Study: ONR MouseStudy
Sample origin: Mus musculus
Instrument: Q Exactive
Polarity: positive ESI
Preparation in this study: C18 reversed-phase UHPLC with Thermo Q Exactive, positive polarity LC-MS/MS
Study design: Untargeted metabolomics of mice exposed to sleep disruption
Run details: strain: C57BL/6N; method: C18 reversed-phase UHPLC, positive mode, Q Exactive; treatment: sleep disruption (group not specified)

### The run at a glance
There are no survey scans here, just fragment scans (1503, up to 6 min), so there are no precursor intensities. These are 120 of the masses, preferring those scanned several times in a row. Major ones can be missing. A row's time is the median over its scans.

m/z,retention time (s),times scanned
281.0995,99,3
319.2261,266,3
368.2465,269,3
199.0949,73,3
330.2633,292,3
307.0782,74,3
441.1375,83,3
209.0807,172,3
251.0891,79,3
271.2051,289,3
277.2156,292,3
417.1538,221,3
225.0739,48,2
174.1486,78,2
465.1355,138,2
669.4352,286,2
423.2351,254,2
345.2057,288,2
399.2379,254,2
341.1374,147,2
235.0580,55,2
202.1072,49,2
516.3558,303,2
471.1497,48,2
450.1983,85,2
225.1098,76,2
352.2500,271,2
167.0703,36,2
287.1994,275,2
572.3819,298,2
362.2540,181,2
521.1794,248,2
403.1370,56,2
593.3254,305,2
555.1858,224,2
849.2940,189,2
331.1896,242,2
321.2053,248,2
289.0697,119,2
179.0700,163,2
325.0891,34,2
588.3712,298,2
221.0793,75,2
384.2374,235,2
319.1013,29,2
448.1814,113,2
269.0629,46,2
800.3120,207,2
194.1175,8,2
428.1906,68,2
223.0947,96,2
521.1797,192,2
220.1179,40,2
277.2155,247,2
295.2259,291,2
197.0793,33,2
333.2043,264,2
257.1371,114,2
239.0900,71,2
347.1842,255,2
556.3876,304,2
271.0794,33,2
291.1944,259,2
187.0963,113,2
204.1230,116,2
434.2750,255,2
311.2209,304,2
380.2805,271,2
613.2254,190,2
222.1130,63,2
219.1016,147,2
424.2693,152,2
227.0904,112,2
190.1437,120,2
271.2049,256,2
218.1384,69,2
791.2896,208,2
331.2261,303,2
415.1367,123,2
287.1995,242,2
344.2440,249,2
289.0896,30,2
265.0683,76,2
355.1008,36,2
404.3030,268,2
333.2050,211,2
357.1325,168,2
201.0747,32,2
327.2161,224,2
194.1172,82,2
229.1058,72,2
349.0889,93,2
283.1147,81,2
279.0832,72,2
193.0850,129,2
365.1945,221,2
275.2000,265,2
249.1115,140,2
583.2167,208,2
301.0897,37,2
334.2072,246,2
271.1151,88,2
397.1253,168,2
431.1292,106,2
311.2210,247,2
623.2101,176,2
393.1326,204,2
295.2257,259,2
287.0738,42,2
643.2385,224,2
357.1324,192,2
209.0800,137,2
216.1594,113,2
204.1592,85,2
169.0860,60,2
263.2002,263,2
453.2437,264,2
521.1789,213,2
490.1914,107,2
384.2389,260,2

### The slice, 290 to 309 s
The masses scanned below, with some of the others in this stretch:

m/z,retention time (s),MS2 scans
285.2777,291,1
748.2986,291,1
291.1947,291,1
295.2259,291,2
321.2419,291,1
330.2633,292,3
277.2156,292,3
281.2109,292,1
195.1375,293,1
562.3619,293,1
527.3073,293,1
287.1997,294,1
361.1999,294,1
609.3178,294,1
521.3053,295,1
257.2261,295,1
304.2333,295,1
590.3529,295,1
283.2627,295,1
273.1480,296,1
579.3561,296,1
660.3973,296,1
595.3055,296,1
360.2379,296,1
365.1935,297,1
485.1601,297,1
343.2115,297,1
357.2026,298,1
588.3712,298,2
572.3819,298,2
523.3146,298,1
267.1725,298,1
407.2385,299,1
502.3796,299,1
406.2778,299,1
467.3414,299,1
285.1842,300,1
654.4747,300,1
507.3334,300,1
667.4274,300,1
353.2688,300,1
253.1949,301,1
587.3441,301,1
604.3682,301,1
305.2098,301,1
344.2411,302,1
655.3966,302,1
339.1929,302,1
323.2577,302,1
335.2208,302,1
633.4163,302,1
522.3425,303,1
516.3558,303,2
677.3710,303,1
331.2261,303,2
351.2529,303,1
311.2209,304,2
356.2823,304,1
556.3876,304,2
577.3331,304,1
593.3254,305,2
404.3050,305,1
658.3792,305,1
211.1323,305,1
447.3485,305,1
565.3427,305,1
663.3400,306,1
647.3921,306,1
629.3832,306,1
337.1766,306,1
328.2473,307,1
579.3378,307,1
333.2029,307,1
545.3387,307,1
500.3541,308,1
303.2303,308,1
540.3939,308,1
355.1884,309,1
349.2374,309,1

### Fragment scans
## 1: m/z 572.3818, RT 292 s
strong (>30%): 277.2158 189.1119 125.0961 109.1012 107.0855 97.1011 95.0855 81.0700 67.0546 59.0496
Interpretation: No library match. Formula candidates: C30H54NO9+, score 0.12. Fragments with one fitting formula: 109.1012 C8H13+, 107.0855 C8H11+, 97.1011 C7H13+, 95.0855 C7H11+, 81.0700 C6H9+, 67.0546 C5H7+, 59.0496 C3H7O+.

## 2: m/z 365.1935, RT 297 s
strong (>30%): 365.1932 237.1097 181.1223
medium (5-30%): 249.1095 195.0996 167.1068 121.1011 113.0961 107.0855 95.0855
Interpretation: Tentative composition C18H30NaO6+. This scan alone may not settle the call.
Peak formulas, by exact mass: 365.1932 = C18H30NaO6+ precursor | 249.1095 = C12H18NaO4+ | 237.1097 = C11H18NaO4+ | 195.0996 = C9H16NaO3+ | 181.1223 = C11H17O2+ | 167.1068 = C10H15O2+ | 121.1011 = C9H13+ | 113.0961 = C7H13O+ | 107.0855 = C8H11+ | 95.0855 = C7H11+

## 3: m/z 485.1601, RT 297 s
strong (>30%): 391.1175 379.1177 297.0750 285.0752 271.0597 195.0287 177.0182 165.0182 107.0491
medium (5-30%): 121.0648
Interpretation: Ion C29H25O7+, likely [M+H]+ of C29H24O7; structure open. Class: Diarylheptanoids.
Peak formulas, by exact mass: 391.1175 = C23H19O6+ loss of C6H6O | 379.1177 = C22H19O6+ | 297.0750 = C17H13O5+ | 285.0752 = C16H13O5+ | 271.0597 = C15H11O5+ | 195.0287 = C9H7O5+ | 177.0182 = C9H5O4+ | 165.0182 = C8H5O4+ | 121.0648 = C8H9O+ | 107.0491 = C7H7O+

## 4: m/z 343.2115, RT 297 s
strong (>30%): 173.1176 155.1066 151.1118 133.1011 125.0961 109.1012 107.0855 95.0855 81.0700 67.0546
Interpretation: Ion C18H31O6+, likely [M+H]+ of C18H30O6; structure open.
Peak formulas, by exact mass: 173.1176 = C9H17O3+ | 155.1066 = C9H15O2+ | 151.1118 = C10H15O+ | 133.1011 = C10H13+ | 125.0961 = C8H13O+ | 109.1012 = C8H13+ | 107.0855 = C8H11+ | 95.0855 = C7H11+ | 81.0700 = C6H9+ | 67.0546 = C5H7+

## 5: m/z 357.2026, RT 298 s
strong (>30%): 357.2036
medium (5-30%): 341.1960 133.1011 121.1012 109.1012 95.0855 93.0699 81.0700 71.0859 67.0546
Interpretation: Ion C20H30NaO4+, likely [M+Na]+ of C20H30O4; structure open.
Peak formulas, by exact mass: 357.2036 = C20H30NaO4+ precursor | 133.1011 = C10H13+ | 121.1012 = C9H13+ | 109.1012 = C8H13+ | 95.0855 = C7H11+ | 93.0699 = C7H9+ | 81.0700 = C6H9+ | 71.0859 = C5H11+ | 67.0546 = C5H7+

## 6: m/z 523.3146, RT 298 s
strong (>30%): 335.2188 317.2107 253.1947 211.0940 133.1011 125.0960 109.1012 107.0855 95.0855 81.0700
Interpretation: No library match. No confident formula. Fragments with one fitting formula: 133.1011 C10H13+, 109.1012 C8H13+, 107.0855 C8H11+, 95.0855 C7H11+, 81.0700 C6H9+.

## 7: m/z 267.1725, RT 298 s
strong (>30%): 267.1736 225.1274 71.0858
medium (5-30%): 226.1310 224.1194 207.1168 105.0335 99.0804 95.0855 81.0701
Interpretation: Tentative composition C19H23O+.
Peak formulas, by exact mass: 267.1736 = C19H23O+ precursor | 225.1274 = C16H17O+ loss of C3H6 | 224.1194 = C16H16O+• | 207.1168 = C16H15+ loss of C3H8O | 105.0335 = C7H5O+ | 99.0804 = C6H11O+ | 95.0855 = C7H11+ | 81.0701 = C6H9+ | 71.0858 = C5H11+

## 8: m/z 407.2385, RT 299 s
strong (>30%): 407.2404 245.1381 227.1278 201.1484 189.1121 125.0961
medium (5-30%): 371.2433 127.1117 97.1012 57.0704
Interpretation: Ion C21H36NaO6+, likely [M+Na]+ of C21H36O6; structure open. This scan alone may not settle the call.
Peak formulas, by exact mass: 407.2404 = C21H36NaO6+ precursor | 371.2433 = C20H35O6+ loss of CHNa | 245.1381 = C12H21O5+ | 227.1278 = C12H19O4+ | 201.1484 = C11H21O3+ | 189.1121 = C9H17O4+ | 127.1117 = C8H15O+ | 125.0961 = C8H13O+ | 97.1012 = C7H13+ | 57.0704 = C4H9+

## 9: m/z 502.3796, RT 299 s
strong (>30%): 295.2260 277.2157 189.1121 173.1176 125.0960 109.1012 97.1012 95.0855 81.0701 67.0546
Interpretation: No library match. No confident formula. Fragments with one fitting formula: 109.1012 C8H13+, 97.1012 C7H13+, 95.0855 C7H11+, 81.0701 C6H9+, 67.0546 C5H7+.

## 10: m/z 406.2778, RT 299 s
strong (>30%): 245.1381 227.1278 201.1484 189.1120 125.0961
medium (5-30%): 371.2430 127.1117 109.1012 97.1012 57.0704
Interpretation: Tentative composition C20H40NO7+.
Peak formulas, by exact mass: 371.2430 = C20H35O6+ loss of H2O + NH3 | 245.1381 = C12H21O5+ | 201.1484 = C11H21O3+ | 189.1120 = C9H17O4+ | 127.1117 = C8H15O+ | 125.0961 = C8H13O+ | 109.1012 = C8H13+ | 97.1012 = C7H13+ | 57.0704 = C4H9+

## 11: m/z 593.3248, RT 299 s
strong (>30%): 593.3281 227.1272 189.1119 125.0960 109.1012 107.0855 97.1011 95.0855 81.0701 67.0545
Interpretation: Tentative composition C30H50NaO10+.
Peak formulas, by exact mass: 593.3281 = C30H50NaO10+ precursor | 227.1272 = C12H19O4+ | 189.1119 = C9H17O4+ | 125.0960 = C8H13O+ | 109.1012 = C8H13+ | 107.0855 = C8H11+ | 97.1011 = C7H13+ | 95.0855 = C7H11+ | 81.0701 = C6H9+ | 67.0545 = C5H7+

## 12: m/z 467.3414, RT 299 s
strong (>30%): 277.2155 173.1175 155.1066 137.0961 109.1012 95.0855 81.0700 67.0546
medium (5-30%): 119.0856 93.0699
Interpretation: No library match. No confident formula. Fragments with one fitting formula: 119.0856 C9H11+, 109.1012 C8H13+, 95.0855 C7H11+, 93.0699 C7H9+, 81.0700 C6H9+, 67.0546 C5H7+.

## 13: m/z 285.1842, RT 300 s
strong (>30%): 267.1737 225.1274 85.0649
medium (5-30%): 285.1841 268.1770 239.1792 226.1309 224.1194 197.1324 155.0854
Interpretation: Composition C19H25O2+; not identified further.
Peak formulas, by exact mass: 285.1841 = C19H25O2+ precursor | 267.1737 = C19H23O+ loss of H2O | 239.1792 = C18H23+ loss of CH2O2 | 225.1274 = C16H17O+ loss of C3H8O | 197.1324 = C15H17+ loss of C4H8O2 | 155.0854 = C12H11+ | 85.0649 = C5H9O+

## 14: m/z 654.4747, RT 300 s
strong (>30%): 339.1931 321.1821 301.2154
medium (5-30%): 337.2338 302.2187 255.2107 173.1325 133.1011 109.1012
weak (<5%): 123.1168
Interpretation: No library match. No confident formula. Fragments with one fitting formula: 173.1325 C13H17+, 133.1011 C10H13+, 109.1012 C8H13+.

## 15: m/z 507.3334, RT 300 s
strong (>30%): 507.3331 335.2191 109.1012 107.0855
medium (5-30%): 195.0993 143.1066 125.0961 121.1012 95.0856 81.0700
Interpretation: Tentative composition C29H47O7+. Another ion of the same compound would help confirm this.
Peak formulas, by exact mass: 507.3331 = C29H47O7+ precursor | 143.1066 = C8H15O2+ | 125.0961 = C8H13O+ | 121.1012 = C9H13+ | 109.1012 = C8H13+ | 107.0855 = C8H11+ | 95.0856 = C7H11+ | 81.0700 = C6H9+

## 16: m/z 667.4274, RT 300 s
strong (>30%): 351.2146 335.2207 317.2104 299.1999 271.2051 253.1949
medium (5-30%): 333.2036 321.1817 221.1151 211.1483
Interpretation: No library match. No confident formula.

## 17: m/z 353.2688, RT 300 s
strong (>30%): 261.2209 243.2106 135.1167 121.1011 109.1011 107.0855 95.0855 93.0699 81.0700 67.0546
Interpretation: Tentatively the lipid MG 18:3 (C21H36O4, [M+H]+).
Peak formulas, by exact mass: 261.2209 = C18H29O+ loss of C3H8O3 | 243.2106 = C18H27+ | 135.1167 = C10H15+ | 121.1011 = C9H13+ | 109.1011 = C8H13+ | 107.0855 = C8H11+ | 95.0855 = C7H11+ | 93.0699 = C7H9+ | 81.0700 = C6H9+ | 67.0546 = C5H7+

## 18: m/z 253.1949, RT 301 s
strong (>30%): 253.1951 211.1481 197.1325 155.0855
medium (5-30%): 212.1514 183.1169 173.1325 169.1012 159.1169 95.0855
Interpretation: Composition C19H25+; not identified further.
Peak formulas, by exact mass: 253.1951 = C19H25+ precursor | 211.1481 = C16H19+ loss of C3H6 | 197.1325 = C15H17+ loss of C4H8 | 183.1169 = C14H15+ loss of C5H10 | 173.1325 = C13H17+ loss of C6H8 | 169.1012 = C13H13+ loss of C6H12 | 159.1169 = C12H15+ loss of C7H10 | 155.0855 = C12H11+ loss of C7H14 | 95.0855 = C7H11+

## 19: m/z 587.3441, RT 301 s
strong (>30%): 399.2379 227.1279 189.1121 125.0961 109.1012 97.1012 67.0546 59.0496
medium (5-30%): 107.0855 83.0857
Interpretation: Tentative composition C30H51O11+. Another ion of the same compound would help confirm this.
Peak formulas, by exact mass: 399.2379 = C21H35O7+ | 227.1279 = C12H19O4+ | 189.1121 = C9H17O4+ | 125.0961 = C8H13O+ | 109.1012 = C8H13+ | 107.0855 = C8H11+ | 97.1012 = C7H13+ | 83.0857 = C6H11+ | 67.0546 = C5H7+ | 59.0496 = C3H7O+

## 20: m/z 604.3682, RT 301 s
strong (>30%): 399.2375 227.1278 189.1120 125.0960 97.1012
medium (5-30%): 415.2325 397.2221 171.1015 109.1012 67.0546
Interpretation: Tentative composition C30H54NO11+.
Peak formulas, by exact mass: 415.2325 = C21H35O8+ | 399.2375 = C21H35O7+ | 397.2221 = C21H33O7+ | 227.1278 = C12H19O4+ | 189.1120 = C9H17O4+ | 171.1015 = C9H15O3+ | 125.0960 = C8H13O+ | 109.1012 = C8H13+ | 97.1012 = C7H13+ | 67.0546 = C5H7+

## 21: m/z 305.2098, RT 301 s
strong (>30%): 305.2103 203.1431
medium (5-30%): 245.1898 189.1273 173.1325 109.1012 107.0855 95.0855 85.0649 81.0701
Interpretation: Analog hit: Walleminone | C=C1CC(O)C(O)C(C)C(=O)CC2C1CC2(C)C | [M+H-H2O]+ | delta +70.0419 | +C4H6O. That gives C19H29O3+. The scaffold is a hypothesis.
Peak formulas, by exact mass: 305.2103 = C19H29O3+ precursor | 245.1898 = C17H25O+ loss of C2H4O2 | 203.1431 = C14H19O+ | 189.1273 = C13H17O+ | 173.1325 = C13H17+ | 109.1012 = C8H13+ | 107.0855 = C8H11+ | 95.0855 = C7H11+ | 81.0701 = C6H9+

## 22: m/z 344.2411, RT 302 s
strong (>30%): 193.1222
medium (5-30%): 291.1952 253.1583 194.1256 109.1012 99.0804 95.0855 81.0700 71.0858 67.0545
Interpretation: Tentative composition C18H34NO5+. Another ion of the same compound would help confirm this. Some main peaks are unassigned, so the spectrum may be mixed.

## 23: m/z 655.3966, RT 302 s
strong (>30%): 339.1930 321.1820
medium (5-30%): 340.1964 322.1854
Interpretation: Tentative composition C40H56NaO6+.
Peak formulas, by exact mass: 339.1930 = C20H28NaO3+ | 321.1820 = C20H26NaO2+

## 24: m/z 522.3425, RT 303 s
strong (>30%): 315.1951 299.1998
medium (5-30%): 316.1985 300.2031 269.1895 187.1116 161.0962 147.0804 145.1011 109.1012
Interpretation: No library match. No confident formula. Fragments with one fitting formula: 145.1011 C11H13+, 109.1012 C8H13+.

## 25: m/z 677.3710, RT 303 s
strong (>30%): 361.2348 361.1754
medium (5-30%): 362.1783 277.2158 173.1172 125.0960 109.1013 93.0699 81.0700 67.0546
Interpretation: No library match. No confident formula. Fragments with one fitting formula: 109.1013 C8H13+, 93.0699 C7H9+, 81.0700 C6H9+, 67.0546 C5H7+.

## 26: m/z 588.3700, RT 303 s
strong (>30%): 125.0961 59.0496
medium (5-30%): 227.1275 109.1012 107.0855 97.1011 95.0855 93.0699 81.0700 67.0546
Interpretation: Ion C30H54NO10+, likely [M+NH4]+ of C30H50O10; structure open.
Peak formulas, by exact mass: 227.1275 = C12H19O4+ | 125.0961 = C8H13O+ | 109.1012 = C8H13+ | 107.0855 = C8H11+ | 97.1011 = C7H13+ | 95.0855 = C7H11+ | 93.0699 = C7H9+ | 81.0700 = C6H9+ | 67.0546 = C5H7+ | 59.0496 = C3H7O+

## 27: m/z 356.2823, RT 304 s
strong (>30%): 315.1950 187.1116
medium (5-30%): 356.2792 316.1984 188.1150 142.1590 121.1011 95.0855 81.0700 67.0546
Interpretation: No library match. No confident formula. Fragments with one fitting formula: 142.1590 C9H20N+, 121.1011 C9H13+, 95.0855 C7H11+, 81.0700 C6H9+, 67.0546 C5H7+.

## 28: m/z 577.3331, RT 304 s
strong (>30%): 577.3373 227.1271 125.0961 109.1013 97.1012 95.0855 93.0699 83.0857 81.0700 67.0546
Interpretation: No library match. Formula candidates: C32H49O9+, score 0.09. Fragments with one fitting formula: 109.1013 C8H13+, 97.1012 C7H13+, 95.0855 C7H11+, 93.0699 C7H9+, 83.0857 C6H11+, 81.0700 C6H9+, 67.0546 C5H7+.

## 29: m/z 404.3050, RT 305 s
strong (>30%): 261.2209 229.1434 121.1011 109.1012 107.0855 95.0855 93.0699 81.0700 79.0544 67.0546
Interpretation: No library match. Formula candidates: C27H38N3+, score 0.21. Fragments with one fitting formula: 121.1011 C9H13+, 109.1012 C8H13+, 107.0855 C8H11+, 95.0855 C7H11+, 93.0699 C7H9+, 81.0700 C6H9+, 79.0544 C6H7+, 67.0546 C5H7+.

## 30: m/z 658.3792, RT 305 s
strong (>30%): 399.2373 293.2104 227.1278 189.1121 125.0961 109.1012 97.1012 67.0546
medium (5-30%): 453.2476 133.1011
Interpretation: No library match. Formula candidates: C33H56NO12+, score 0.18. Fragments with one fitting formula: 133.1011 C10H13+, 109.1012 C8H13+, 97.1012 C7H13+, 67.0546 C5H7+.

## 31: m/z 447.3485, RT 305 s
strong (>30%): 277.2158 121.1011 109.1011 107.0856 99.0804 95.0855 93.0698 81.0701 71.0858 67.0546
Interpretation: Tentative composition C28H47O4+. Another ion of the same compound would help confirm this.
Peak formulas, by exact mass: 277.2158 = C18H29O2+ | 121.1011 = C9H13+ | 109.1011 = C8H13+ | 107.0856 = C8H11+ | 99.0804 = C6H11O+ | 95.0855 = C7H11+ | 93.0698 = C7H9+ | 81.0701 = C6H9+ | 71.0858 = C5H11+ | 67.0546 = C5H7+

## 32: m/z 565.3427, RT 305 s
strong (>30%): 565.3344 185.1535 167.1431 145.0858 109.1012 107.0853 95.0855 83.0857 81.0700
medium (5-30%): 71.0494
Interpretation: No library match. No confident formula. Fragments with one fitting formula: 109.1012 C8H13+, 107.0853 C8H11+, 95.0855 C7H11+, 83.0857 C6H11+, 81.0700 C6H9+.

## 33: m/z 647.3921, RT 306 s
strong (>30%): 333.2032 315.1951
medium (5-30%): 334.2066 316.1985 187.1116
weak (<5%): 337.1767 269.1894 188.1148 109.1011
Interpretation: Tentative composition C40H55O7+. Another ion of the same compound would help confirm this.

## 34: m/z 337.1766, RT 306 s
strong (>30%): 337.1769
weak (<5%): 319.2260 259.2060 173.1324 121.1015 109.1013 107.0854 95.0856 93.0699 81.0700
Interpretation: Tentative composition C20H26NaO3+.
Peak formulas, by exact mass: 337.1769 = C20H26NaO3+ precursor | 173.1324 = C13H17+ | 121.1015 = C9H13+ | 109.1013 = C8H13+ | 107.0854 = C8H11+ | 95.0856 = C7H11+ | 93.0699 = C7H9+ | 81.0700 = C6H9+

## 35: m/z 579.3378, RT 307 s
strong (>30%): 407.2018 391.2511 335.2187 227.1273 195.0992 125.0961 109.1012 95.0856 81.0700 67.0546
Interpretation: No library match. No confident formula. Fragments with one fitting formula: 109.1012 C8H13+, 95.0856 C7H11+, 81.0700 C6H9+, 67.0546 C5H7+.

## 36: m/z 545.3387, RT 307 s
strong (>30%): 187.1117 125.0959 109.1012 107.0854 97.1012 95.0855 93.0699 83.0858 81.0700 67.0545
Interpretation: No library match. Formula candidates: C31H49N2O4S+, score 0.17; C32H50O5P+, score 0.15. Fragments with one fitting formula: 109.1012 C8H13+, 107.0854 C8H11+, 97.1012 C7H13+, 95.0855 C7H11+, 93.0699 C7H9+, 83.0858 C6H11+, 81.0700 C6H9+, 67.0545 C5H7+.

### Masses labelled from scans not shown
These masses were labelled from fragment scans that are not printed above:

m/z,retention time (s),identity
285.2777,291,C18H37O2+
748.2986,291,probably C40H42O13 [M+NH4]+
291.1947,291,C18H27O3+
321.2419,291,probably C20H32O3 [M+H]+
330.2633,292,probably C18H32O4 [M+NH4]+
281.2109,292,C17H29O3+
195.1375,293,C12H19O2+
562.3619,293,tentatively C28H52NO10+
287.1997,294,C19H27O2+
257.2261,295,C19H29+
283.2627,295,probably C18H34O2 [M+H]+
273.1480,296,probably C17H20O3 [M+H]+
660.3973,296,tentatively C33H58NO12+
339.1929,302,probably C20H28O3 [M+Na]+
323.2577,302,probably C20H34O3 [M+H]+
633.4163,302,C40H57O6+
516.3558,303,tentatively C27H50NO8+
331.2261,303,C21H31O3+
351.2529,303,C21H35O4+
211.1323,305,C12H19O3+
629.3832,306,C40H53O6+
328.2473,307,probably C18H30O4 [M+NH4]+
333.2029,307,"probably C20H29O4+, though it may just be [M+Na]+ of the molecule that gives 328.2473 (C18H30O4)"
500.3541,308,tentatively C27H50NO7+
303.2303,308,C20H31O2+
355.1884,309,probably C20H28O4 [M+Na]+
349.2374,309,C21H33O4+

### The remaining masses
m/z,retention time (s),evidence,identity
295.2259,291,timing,probably [M+H-H2O]+ of the molecule that gives 330.2633 (C18H32O4)
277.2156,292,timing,probably [M+H-2H2O]+ of the molecule that gives 330.2633 (C18H32O4)
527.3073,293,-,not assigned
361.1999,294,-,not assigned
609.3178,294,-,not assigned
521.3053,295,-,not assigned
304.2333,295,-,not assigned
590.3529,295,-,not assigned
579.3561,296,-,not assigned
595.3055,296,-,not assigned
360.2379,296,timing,probably [M+NH4]+ of the molecule that gives 343.2115 (C18H30O6)
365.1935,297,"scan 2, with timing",probably [M+Na]+ of the molecule that gives 343.2115 (C18H30O6)
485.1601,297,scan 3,probably C29H24O7 [M+H]+
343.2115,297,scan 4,probably C18H30O6 [M+H]+
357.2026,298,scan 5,probably C20H30O4 [M+Na]+
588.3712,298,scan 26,probably C30H50O10 [M+NH4]+
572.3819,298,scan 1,not assigned
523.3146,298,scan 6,not assigned
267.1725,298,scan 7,tentatively C19H23O+
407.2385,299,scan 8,probably C21H36O6 [M+Na]+
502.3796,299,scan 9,not assigned
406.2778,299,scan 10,tentatively C20H40NO7+
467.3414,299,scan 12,not assigned
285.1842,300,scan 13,C19H25O2+
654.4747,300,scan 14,not assigned
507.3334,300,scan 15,tentatively C29H47O7+
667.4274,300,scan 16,not assigned
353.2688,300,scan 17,"tentatively MG 18:3, C21H36O4 [M+H]+"
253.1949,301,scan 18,C19H25+
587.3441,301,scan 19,tentatively C30H51O11+
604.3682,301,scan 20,tentatively C30H54NO11+
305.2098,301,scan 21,C19H29O3+
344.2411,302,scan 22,tentatively C18H34NO5+ (the spectrum may be mixed)
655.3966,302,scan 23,tentatively C40H56NaO6+
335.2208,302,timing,probably [M+H]+ of the molecule that gives 357.2026 (C20H30O4)
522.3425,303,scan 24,not assigned
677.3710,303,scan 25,not assigned
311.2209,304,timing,probably [M+H]+ of the molecule that gives 328.2473 (C18H30O4)
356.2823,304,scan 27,not assigned
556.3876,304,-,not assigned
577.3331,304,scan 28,not assigned
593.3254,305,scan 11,tentatively C30H50NaO10+
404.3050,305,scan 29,not assigned
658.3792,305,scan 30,not assigned
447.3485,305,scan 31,tentatively C28H47O4+
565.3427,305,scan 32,not assigned
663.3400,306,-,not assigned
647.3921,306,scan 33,tentatively C40H55O7+
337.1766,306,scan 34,tentatively C20H26NaO3+
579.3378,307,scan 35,not assigned
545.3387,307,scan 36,not assigned
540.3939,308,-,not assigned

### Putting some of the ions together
- At 292 s, 3 masses probably come from one molecule, C18H32O4: 330.2633 [M+NH4]+, 295.2259 [M+H-H2O]+ and 277.2156 [M+H-2H2O]+.
- At 297 s, 3 masses probably come from one molecule, C18H30O6: 343.2115 [M+H]+, 365.1935 [M+Na]+ and 360.2379 [M+NH4]+.
- At 298 s, 2 masses probably come from one molecule, C20H30O4: 357.2026 [M+Na]+ and 335.2208 [M+H]+.
- At 307 s, 2 masses probably come from one molecule, C18H30O4: 328.2473 [M+NH4]+ and 311.2209 [M+H]+.